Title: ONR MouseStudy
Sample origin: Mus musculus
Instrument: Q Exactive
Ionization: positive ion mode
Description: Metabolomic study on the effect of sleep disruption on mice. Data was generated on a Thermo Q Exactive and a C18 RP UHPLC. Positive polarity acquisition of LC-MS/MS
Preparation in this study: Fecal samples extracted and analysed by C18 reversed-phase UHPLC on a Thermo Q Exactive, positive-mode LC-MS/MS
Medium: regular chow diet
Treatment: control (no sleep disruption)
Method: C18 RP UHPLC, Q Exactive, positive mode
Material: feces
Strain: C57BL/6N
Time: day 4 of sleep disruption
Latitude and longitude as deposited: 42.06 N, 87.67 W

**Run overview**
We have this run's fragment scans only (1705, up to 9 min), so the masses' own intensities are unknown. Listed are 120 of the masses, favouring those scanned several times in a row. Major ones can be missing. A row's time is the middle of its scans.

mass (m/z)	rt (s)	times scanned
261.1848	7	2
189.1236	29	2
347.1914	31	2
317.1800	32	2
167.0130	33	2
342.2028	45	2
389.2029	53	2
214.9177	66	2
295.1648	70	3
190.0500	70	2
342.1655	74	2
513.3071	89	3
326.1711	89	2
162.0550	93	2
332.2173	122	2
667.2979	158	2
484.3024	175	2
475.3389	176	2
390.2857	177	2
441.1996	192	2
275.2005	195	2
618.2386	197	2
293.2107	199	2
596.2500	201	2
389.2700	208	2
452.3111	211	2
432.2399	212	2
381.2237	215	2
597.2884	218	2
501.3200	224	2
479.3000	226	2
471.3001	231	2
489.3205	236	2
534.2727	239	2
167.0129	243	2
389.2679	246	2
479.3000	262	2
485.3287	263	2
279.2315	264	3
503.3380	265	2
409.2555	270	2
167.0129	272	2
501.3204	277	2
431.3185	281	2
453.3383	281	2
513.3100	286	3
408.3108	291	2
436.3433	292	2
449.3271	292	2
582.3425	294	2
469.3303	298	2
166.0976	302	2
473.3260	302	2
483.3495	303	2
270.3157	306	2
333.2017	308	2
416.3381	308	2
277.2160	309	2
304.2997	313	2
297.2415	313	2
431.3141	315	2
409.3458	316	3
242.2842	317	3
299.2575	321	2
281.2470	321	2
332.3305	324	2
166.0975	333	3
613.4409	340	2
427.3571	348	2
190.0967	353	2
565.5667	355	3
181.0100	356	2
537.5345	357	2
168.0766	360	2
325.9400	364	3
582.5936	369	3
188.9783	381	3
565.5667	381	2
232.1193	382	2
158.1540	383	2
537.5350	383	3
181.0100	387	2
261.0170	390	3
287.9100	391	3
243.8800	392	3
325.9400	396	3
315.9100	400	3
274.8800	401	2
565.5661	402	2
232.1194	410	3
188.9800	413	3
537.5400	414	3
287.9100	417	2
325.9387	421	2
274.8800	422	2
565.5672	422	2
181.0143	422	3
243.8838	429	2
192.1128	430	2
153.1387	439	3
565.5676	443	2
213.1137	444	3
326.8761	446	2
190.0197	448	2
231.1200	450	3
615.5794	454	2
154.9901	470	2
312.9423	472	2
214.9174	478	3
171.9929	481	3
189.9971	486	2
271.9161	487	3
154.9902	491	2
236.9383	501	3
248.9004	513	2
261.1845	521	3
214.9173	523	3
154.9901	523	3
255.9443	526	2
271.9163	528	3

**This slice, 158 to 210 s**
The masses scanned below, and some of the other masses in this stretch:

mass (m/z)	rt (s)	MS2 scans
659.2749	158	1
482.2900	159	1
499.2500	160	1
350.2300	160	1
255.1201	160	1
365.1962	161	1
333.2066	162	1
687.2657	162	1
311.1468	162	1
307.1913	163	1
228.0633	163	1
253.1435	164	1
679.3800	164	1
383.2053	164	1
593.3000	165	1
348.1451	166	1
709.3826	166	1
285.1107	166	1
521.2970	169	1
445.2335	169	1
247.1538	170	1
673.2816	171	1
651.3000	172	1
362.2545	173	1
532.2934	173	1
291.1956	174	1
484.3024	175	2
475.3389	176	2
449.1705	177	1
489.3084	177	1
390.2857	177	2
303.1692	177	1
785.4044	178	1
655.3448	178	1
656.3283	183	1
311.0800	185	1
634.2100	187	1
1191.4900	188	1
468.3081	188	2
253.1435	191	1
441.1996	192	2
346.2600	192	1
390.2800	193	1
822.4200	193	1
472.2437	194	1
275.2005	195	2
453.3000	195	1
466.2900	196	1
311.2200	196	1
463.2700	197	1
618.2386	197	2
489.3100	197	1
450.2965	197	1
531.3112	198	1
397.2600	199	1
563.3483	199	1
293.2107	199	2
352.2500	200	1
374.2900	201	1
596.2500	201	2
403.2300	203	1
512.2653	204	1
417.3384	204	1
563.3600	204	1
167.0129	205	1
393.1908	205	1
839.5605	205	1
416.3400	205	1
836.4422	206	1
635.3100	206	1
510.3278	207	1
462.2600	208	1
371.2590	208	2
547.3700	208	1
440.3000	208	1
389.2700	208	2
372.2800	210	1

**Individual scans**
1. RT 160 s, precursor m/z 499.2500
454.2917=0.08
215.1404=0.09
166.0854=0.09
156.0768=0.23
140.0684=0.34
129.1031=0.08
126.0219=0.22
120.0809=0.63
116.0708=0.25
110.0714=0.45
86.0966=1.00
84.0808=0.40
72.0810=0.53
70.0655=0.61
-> Ion formula probably C24H36N4NaO6+. Another ion of the same compound would help confirm this.
Peak formulas, by exact mass:
70.0655 = C4H8N+
72.0810 = C4H10N+
84.0808 = C5H10N+
86.0966 = C5H12N+
110.0714 = C5H8N3+
116.0708 = C5H10NO2+
120.0809 = C8H10N+
129.1031 = C6H13N2O+
140.0684 = C5H11NNaO2+
156.0768 = C6H10N3O2+
166.0854 = C9H12NO2+

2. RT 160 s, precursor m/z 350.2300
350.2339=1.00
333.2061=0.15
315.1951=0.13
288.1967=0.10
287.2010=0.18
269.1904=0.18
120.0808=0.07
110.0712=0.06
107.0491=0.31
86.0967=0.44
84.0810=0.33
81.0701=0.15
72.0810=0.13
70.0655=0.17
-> Ion formula probably C20H32NO4+. The call may need more than this one scan.
Peak formulas, by exact mass:
70.0655 = C4H8N+
72.0810 = C4H10N+
81.0701 = C6H9+
84.0810 = C5H10N+
86.0967 = C5H12N+
107.0491 = C7H7O+
120.0808 = C8H10N+
269.1904 = C19H25O+
287.2010 = C19H27O2+ (loss of CH5NO2)
288.1967 = C18H26NO2+ (loss of C2H6O2)
315.1951 = C20H27O3+ (loss of H2O + NH3)
333.2061 = C20H29O4+ (loss of NH3)
350.2339 = C20H32NO4+ precursor

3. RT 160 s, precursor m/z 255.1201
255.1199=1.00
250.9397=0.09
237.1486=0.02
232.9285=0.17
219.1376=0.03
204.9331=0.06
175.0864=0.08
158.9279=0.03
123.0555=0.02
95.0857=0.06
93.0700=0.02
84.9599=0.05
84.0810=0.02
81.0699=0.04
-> Low-mass fragments fit 95.0857 C7H11+, 93.0700 C7H9+, 84.0810 C5H10N+, 81.0699 C6H9+.

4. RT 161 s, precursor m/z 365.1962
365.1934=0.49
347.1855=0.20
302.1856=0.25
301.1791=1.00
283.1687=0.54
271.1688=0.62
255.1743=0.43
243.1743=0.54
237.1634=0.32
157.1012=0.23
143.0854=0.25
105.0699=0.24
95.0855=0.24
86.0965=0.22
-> Precursor loses H2O to 347.1855, CH2O2 + H2O to 301.1791. Low-mass fragments fit 157.1012 C12H13+, 143.0854 C11H11+, 105.0699 C8H9+, 95.0855 C7H11+, 86.0965 C5H12N+. Often a marker: 86.0965 (leucine or isoleucine immonium); isomers are possible. Candidate ion formulas, none certain: C21H25N4O2+ 0.27.

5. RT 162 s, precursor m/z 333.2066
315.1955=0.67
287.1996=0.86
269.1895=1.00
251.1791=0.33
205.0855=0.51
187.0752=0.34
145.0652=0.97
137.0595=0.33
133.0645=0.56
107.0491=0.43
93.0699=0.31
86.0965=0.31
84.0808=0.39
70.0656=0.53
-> Precursor loses H2O to 315.1955, CH2O2 + H2O to 269.1895. Low-mass fragments fit 93.0699 C7H9+, 86.0965 C5H12N+, 84.0808 C5H10N+, 70.0656 C4H8N+. Often a marker: 86.0965 (leucine or isoleucine immonium), 84.0808 (lysine or pipecolate immonium), 70.0656 (proline immonium); isomers are possible.

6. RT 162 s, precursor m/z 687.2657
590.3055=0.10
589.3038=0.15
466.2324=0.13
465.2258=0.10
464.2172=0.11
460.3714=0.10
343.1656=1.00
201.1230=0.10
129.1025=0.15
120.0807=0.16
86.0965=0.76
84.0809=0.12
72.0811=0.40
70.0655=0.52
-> Low-mass fragments fit 120.0807 C8H10N+, 86.0965 C5H12N+, 84.0809 C5H10N+, 72.0811 C4H10N+, 70.0655 C4H8N+. Often a marker: 120.0807 (phenylalanine immonium), 86.0965 (leucine or isoleucine immonium), 70.0655 (proline immonium); isomers are possible.

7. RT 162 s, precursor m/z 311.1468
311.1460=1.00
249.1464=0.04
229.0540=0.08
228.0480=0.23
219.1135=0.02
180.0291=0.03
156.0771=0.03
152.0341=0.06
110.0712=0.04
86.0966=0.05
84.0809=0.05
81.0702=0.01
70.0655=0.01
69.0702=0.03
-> Low-mass fragments fit 86.0966 C5H12N+, 84.0809 C5H10N+, 81.0702 C6H9+, 70.0655 C4H8N+, 69.0702 C5H9+. Often a marker: 86.0966 (leucine or isoleucine immonium), 84.0809 (lysine or pipecolate immonium); isomers are possible.

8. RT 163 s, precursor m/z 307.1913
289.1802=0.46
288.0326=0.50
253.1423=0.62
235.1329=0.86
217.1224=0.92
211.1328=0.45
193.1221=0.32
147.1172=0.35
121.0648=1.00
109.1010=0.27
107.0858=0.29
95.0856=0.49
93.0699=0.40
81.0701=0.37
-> Precursor loses H2O to 289.1802. Low-mass fragments fit 147.1172 C11H15+, 109.1010 C8H13+, 107.0858 C8H11+, 95.0856 C7H11+, 93.0699 C7H9+, 81.0701 C6H9+.

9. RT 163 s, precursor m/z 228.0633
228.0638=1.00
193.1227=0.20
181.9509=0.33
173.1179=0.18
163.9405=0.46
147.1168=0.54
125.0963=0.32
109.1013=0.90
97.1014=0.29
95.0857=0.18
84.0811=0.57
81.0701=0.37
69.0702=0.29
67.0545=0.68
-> Ion formula C11H11NNaO3+; adduct and structure open. Another ion of the same compound would help confirm this.

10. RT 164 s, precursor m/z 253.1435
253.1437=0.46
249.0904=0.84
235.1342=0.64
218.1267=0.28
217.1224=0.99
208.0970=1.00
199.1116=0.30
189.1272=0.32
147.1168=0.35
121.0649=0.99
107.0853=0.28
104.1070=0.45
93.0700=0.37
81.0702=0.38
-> Precursor loses H2O to 235.1342, 2 H2O to 217.1224, 3 H2O to 199.1116, CH2O2 + H2O to 189.1272. Low-mass fragments fit 147.1168 C11H15+, 107.0853 C8H11+, 104.1070 C5H14NO+, 93.0700 C7H9+, 81.0702 C6H9+. Often a marker: 104.1070 (choline); isomers are possible.

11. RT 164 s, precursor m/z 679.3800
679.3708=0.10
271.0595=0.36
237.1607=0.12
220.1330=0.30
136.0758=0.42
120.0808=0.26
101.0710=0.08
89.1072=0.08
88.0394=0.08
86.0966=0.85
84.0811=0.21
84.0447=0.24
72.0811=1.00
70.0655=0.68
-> Low-mass fragments fit 120.0808 C8H10N+, 101.0710 C4H9N2O+, 89.1072 C4H13N2+, 88.0394 C3H6NO2+, 86.0966 C5H12N+, 84.0811 C5H10N+, 84.0447 C4H6NO+, 72.0811 C4H10N+, 70.0655 C4H8N+. Often a marker: 120.0808 (phenylalanine immonium), 86.0966 (leucine or isoleucine immonium), 84.0811 (lysine or pipecolate immonium); isomers are possible.

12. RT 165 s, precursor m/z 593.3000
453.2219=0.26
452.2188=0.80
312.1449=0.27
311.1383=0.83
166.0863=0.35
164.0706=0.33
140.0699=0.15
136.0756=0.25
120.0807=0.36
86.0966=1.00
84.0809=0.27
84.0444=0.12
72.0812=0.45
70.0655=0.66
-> Low-mass fragments fit 120.0807 C8H10N+, 86.0966 C5H12N+, 84.0809 C5H10N+, 84.0444 C4H6NO+, 72.0812 C4H10N+, 70.0655 C4H8N+. Often a marker: 120.0807 (phenylalanine immonium), 86.0966 (leucine or isoleucine immonium), 84.0809 (lysine or pipecolate immonium); isomers are possible.

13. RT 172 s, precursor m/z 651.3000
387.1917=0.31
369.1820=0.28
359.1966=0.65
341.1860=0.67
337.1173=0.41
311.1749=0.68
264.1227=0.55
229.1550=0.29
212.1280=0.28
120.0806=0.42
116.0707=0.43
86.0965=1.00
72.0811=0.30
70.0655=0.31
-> Low-mass fragments fit 120.0806 C8H10N+, 116.0707 C5H10NO2+, 86.0965 C5H12N+, 72.0811 C4H10N+, 70.0655 C4H8N+. Often a marker: 120.0806 (phenylalanine immonium), 86.0965 (leucine or isoleucine immonium), 70.0655 (proline immonium); isomers are possible.

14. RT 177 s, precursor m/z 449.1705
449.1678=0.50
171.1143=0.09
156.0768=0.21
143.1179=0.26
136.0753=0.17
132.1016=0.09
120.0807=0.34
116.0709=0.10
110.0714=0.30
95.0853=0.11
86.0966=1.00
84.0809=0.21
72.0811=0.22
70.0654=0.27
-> Low-mass fragments fit 120.0807 C8H10N+, 116.0709 C5H10NO2+, 95.0853 C7H11+, 86.0966 C5H12N+, 84.0809 C5H10N+, 72.0811 C4H10N+, 70.0654 C4H8N+. Often a marker: 120.0807 (phenylalanine immonium), 86.0966 (leucine or isoleucine immonium), 84.0809 (lysine or pipecolate immonium); isomers are possible.

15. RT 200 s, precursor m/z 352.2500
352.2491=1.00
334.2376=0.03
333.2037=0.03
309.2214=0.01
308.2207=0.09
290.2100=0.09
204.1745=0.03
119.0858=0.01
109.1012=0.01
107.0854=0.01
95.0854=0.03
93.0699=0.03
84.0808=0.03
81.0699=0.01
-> Ion formula probably C20H34NO4+.
Peak formulas, by exact mass:
81.0699 = C6H9+
84.0808 = C5H10N+
93.0699 = C7H9+
95.0854 = C7H11+
107.0854 = C8H11+
109.1012 = C8H13+
119.0858 = C9H11+
204.1745 = C14H22N+
290.2100 = C18H28NO2+ (loss of C2H6O2)
308.2207 = C18H30NO3+ (loss of C2H4O)
334.2376 = C20H32NO3+ (loss of H2O)
352.2491 = C20H34NO4+ precursor

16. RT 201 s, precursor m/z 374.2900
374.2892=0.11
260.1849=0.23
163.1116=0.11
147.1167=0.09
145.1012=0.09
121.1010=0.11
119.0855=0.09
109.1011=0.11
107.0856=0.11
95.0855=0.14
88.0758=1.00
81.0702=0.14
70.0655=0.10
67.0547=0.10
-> Ion formula probably C20H40NO5+. A better scan would help confirm this.
Peak formulas, by exact mass:
67.0547 = C5H7+
70.0655 = C4H8N+
81.0702 = C6H9+
88.0758 = C4H10NO+
95.0855 = C7H11+
107.0856 = C8H11+
109.1011 = C8H13+
119.0855 = C9H11+
121.1010 = C9H13+
145.1012 = C11H13+
147.1167 = C11H15+
163.1116 = C11H15O+
260.1849 = C13H26NO4+
374.2892 = C20H40NO5+ precursor

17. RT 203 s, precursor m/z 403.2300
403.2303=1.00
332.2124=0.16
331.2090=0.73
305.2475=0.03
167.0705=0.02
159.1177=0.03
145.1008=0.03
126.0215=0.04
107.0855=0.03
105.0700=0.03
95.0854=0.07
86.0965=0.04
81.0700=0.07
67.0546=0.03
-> Ion C18H36NaO8+, likely [M+Na]+ of C18H36O8; structure open. A better scan would help confirm this.
Peak formulas, by exact mass:
67.0546 = C5H7+
81.0700 = C6H9+
95.0854 = C7H11+
105.0700 = C8H9+
331.2090 = C15H32NaO6+ (loss of C3H4O2)
403.2303 = C18H36NaO8+ precursor
Structure candidates for C18H36O8 [M+Na]+, most likely first:
CCC(C)COCCOCCOCCOCCOCCOCCC(=O)O, p=0.27
CCCCCOCCOCCOCCOCCOCCOCCC(=O)O, p=0.24
none of these, p=0.49

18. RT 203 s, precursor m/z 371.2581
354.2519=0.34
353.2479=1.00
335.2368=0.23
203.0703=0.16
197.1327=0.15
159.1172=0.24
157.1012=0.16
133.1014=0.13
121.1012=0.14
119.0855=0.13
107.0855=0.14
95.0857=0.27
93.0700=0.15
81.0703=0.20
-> Precursor loses H2O to 353.2479, 2 H2O to 335.2368. Low-mass fragments fit 159.1172 C12H15+, 157.1012 C12H13+, 133.1014 C10H13+, 121.1012 C9H13+, 119.0855 C9H11+, 107.0855 C8H11+, 95.0857 C7H11+, 93.0700 C7H9+, 81.0703 C6H9+.

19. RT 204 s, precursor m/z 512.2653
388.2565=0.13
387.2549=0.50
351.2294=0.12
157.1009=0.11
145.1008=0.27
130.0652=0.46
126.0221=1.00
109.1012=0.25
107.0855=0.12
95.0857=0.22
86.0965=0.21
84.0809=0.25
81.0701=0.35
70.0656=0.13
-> Ion C26H42NO7S+, likely [M+H]+ of C26H41NO7S; structure open.
Peak formulas, by exact mass:
70.0656 = C4H8N+
81.0701 = C6H9+
84.0809 = C5H10N+
86.0965 = C5H12N+
95.0857 = C7H11+
107.0855 = C8H11+
109.1012 = C8H13+
126.0221 = C2H8NO3S+
130.0652 = C9H8N+
145.1008 = C11H13+
157.1009 = C12H13+
351.2294 = C24H31O2+

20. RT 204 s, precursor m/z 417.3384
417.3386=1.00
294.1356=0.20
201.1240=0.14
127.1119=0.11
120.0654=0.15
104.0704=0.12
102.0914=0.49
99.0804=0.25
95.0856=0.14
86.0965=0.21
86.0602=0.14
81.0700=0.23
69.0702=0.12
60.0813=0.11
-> Ion formula probably C23H46NO5+. What was isolated is the M+1 isotope of that ion.

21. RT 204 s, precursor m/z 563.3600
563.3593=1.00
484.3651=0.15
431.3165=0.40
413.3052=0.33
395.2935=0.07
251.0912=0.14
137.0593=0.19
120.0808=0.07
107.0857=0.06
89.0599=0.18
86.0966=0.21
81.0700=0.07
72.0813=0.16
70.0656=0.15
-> Precursor loses C5H8O4 to 431.3165. Low-mass fragments fit 120.0808 C8H10N+, 107.0857 C8H11+, 89.0599 C4H9O2+, 86.0966 C5H12N+, 81.0700 C6H9+, 72.0813 C4H10N+, 70.0656 C4H8N+. Often a marker: 120.0808 (phenylalanine immonium), 89.0599 (polyethylene glycol unit), 86.0966 (leucine or isoleucine immonium); isomers are possible.

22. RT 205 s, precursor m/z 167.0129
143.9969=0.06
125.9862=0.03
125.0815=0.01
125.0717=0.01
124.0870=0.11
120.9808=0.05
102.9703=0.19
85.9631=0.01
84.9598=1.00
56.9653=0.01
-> Likely inorganic or metal-containing ion.

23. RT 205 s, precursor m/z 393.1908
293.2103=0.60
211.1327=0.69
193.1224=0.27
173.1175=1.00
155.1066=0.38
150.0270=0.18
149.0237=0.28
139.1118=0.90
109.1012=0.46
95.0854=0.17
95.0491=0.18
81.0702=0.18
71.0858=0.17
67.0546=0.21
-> Low-mass fragments fit 109.1012 C8H13+, 95.0854 C7H11+, 81.0702 C6H9+, 71.0858 C5H11+, 67.0546 C5H7+.

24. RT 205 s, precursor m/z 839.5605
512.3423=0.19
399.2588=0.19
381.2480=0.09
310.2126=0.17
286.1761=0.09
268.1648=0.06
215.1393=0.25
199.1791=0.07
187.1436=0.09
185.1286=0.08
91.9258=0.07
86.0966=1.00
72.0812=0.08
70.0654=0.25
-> Low-mass fragments fit 86.0966 C5H12N+, 72.0812 C4H10N+, 70.0654 C4H8N+. Often a marker: 86.0966 (leucine or isoleucine immonium), 70.0654 (proline immonium); isomers are possible.

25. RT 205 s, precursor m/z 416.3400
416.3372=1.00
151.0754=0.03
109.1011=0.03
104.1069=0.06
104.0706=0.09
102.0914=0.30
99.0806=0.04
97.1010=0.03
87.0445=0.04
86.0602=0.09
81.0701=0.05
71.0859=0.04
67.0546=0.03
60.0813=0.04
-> Ion formula probably C23H46NO5+.
Peak formulas, by exact mass:
60.0813 = C3H10N+
67.0546 = C5H7+
71.0859 = C5H11+
81.0701 = C6H9+
86.0602 = C4H8NO+
87.0445 = C4H7O2+
97.1010 = C7H13+
99.0806 = C6H11O+
102.0914 = C5H12NO+
104.0706 = C4H10NO2+
104.1069 = C5H14NO+
109.1011 = C8H13+
151.0754 = C9H11O2+
416.3372 = C23H46NO5+ precursor

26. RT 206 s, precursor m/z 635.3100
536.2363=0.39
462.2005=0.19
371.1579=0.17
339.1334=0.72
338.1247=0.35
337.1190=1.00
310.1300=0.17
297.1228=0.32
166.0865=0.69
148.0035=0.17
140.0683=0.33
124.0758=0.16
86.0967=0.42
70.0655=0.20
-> Ion C34H43N4O8+, likely [M+H]+ of C34H42N4O8; structure open. Class: Tetrapyrroles and derivatives.
Peak formulas, by exact mass:
70.0655 = C4H8N+
86.0967 = C5H12N+
124.0758 = C7H10NO+
140.0683 = C5H8N4O+•
166.0865 = C9H12NO2+
297.1228 = C17H17N2O3+
310.1300 = C15H20NO6+
337.1190 = C19H17N2O4+
339.1334 = C19H19N2O4+
462.2005 = C26H28N3O5+
536.2363 = C29H34N3O7+ (loss of C5H9NO)
Structure candidates for C34H42N4O8 [M+H]+, most likely first:
CCC1=C(C)C(Cc2[nH]c(C3c4[nH]c(CC5NC(=O)C(C)=C5CCO)c(C)c4C(=O)C3C(=O)OC)c(CCC(=O)O)c2C)NC1=O (in silico), p=0.12
none of these, p=0.88

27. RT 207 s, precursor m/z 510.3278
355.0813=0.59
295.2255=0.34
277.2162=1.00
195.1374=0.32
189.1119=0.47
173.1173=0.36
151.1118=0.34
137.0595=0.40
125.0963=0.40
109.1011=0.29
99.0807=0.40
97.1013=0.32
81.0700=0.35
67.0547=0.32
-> Ion C24H48NO10+, likely [M+NH4]+ of C24H44O10; structure open.
Peak formulas, by exact mass:
67.0547 = C5H7+
81.0700 = C6H9+
97.1013 = C7H13+
99.0807 = C6H11O+
109.1011 = C8H13+
125.0963 = C8H13O+
137.0595 = C8H9O2+
151.1118 = C10H15O+
173.1173 = C9H17O3+
189.1119 = C9H17O4+
195.1374 = C12H19O2+
277.2162 = C18H29O2+

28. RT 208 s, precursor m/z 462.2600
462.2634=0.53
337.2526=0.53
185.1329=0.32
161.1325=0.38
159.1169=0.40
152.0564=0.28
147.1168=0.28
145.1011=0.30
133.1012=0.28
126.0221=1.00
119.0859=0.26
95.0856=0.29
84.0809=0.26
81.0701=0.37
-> Low-mass fragments fit 161.1325 C12H17+, 159.1169 C12H15+, 147.1168 C11H15+, 145.1011 C11H13+, 133.1012 C10H13+, 119.0859 C9H11+, 95.0856 C7H11+, 84.0809 C5H10N+, 81.0701 C6H9+. Often a marker: 84.0809 (lysine or pipecolate immonium); isomers are possible. Candidate ion formulas, none certain: C22H41NO7P+ 0.22; C24H36N3O6+ 0.13.

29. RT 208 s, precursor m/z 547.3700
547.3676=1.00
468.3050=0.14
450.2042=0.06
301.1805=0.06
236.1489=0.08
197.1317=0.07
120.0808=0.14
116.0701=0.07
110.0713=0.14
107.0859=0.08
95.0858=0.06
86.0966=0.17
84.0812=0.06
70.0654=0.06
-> Low-mass fragments fit 120.0808 C8H10N+, 116.0701 C5H10NO2+, 107.0859 C8H11+, 95.0858 C7H11+, 86.0966 C5H12N+, 84.0812 C5H10N+, 70.0654 C4H8N+. Often a marker: 120.0808 (phenylalanine immonium), 86.0966 (leucine or isoleucine immonium), 84.0812 (lysine or pipecolate immonium); isomers are possible.

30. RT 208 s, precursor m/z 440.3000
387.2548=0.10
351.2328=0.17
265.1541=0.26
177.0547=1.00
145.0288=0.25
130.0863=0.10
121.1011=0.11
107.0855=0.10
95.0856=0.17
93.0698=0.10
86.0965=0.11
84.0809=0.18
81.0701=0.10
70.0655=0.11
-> Ion formula probably C24H42NO6+.
Peak formulas, by exact mass:
81.0701 = C6H9+
93.0698 = C7H9+
95.0856 = C7H11+
107.0855 = C8H11+
121.1011 = C9H13+
145.0288 = C9H5O2+
177.0547 = C10H9O3+
351.2328 = C24H31O2+
387.2548 = C24H35O4+ (loss of 2 H2O + NH3)

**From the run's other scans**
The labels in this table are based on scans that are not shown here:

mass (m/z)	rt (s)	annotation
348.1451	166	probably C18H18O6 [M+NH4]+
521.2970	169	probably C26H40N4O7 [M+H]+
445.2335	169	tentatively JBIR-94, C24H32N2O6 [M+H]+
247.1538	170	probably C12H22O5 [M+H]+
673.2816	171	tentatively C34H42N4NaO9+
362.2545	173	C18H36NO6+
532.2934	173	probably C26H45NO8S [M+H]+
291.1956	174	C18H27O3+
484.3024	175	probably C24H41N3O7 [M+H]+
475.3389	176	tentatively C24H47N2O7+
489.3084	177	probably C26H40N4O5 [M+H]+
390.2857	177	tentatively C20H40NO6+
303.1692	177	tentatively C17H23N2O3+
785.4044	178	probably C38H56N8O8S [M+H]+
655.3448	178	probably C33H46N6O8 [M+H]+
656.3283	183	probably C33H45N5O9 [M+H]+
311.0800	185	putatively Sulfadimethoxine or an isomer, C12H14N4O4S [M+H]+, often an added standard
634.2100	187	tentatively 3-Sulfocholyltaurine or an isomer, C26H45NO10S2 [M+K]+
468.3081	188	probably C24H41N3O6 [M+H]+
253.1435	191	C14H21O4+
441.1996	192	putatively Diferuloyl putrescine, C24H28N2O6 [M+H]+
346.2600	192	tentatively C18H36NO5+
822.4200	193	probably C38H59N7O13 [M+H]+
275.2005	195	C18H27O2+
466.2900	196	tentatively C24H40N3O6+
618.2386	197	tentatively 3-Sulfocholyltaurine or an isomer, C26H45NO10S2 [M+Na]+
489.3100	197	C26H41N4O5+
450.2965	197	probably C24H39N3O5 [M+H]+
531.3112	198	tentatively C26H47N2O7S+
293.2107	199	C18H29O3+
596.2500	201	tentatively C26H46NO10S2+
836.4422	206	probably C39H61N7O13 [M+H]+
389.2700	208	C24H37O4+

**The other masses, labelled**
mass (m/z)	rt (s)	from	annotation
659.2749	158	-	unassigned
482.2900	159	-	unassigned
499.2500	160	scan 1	tentatively C24H36N4NaO6+
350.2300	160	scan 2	tentatively C20H32NO4+
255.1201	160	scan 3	unassigned
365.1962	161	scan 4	unassigned
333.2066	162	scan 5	unassigned
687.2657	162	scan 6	unassigned
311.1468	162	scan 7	unassigned
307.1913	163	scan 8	unassigned
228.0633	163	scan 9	probably C11H11NNaO3+
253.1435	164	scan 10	unassigned
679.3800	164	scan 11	unassigned
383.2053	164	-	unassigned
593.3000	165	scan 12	unassigned
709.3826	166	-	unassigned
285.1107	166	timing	probably [M+K]+ of the molecule that gives 247.1538 (C12H22O5)
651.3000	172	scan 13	unassigned
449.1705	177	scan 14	unassigned
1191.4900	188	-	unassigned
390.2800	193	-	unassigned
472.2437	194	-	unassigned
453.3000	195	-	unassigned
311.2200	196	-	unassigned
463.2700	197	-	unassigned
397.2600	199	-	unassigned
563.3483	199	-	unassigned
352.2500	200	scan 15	tentatively C20H34NO4+
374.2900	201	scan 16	tentatively C20H40NO5+
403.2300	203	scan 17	probably C18H36O8 [M+Na]+
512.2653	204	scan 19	probably C26H41NO7S [M+H]+
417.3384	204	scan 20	perhaps an isotope peak of C23H46NO5+
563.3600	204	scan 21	unassigned
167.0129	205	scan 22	probably an inorganic or metal-containing ion
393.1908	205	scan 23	unassigned
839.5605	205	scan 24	unassigned
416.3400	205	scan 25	tentatively C23H46NO5+
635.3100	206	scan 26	probably C34H42N4O8 [M+H]+
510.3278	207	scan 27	probably C24H44O10 [M+NH4]+
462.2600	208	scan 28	unassigned
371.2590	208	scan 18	unassigned
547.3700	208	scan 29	unassigned
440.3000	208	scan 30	tentatively C24H42NO6+
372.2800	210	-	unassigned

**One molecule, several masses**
- At 170 s, 2 masses probably come from one molecule, C12H22O5: 247.1538 [M+H]+ and 285.1107 [M+K]+.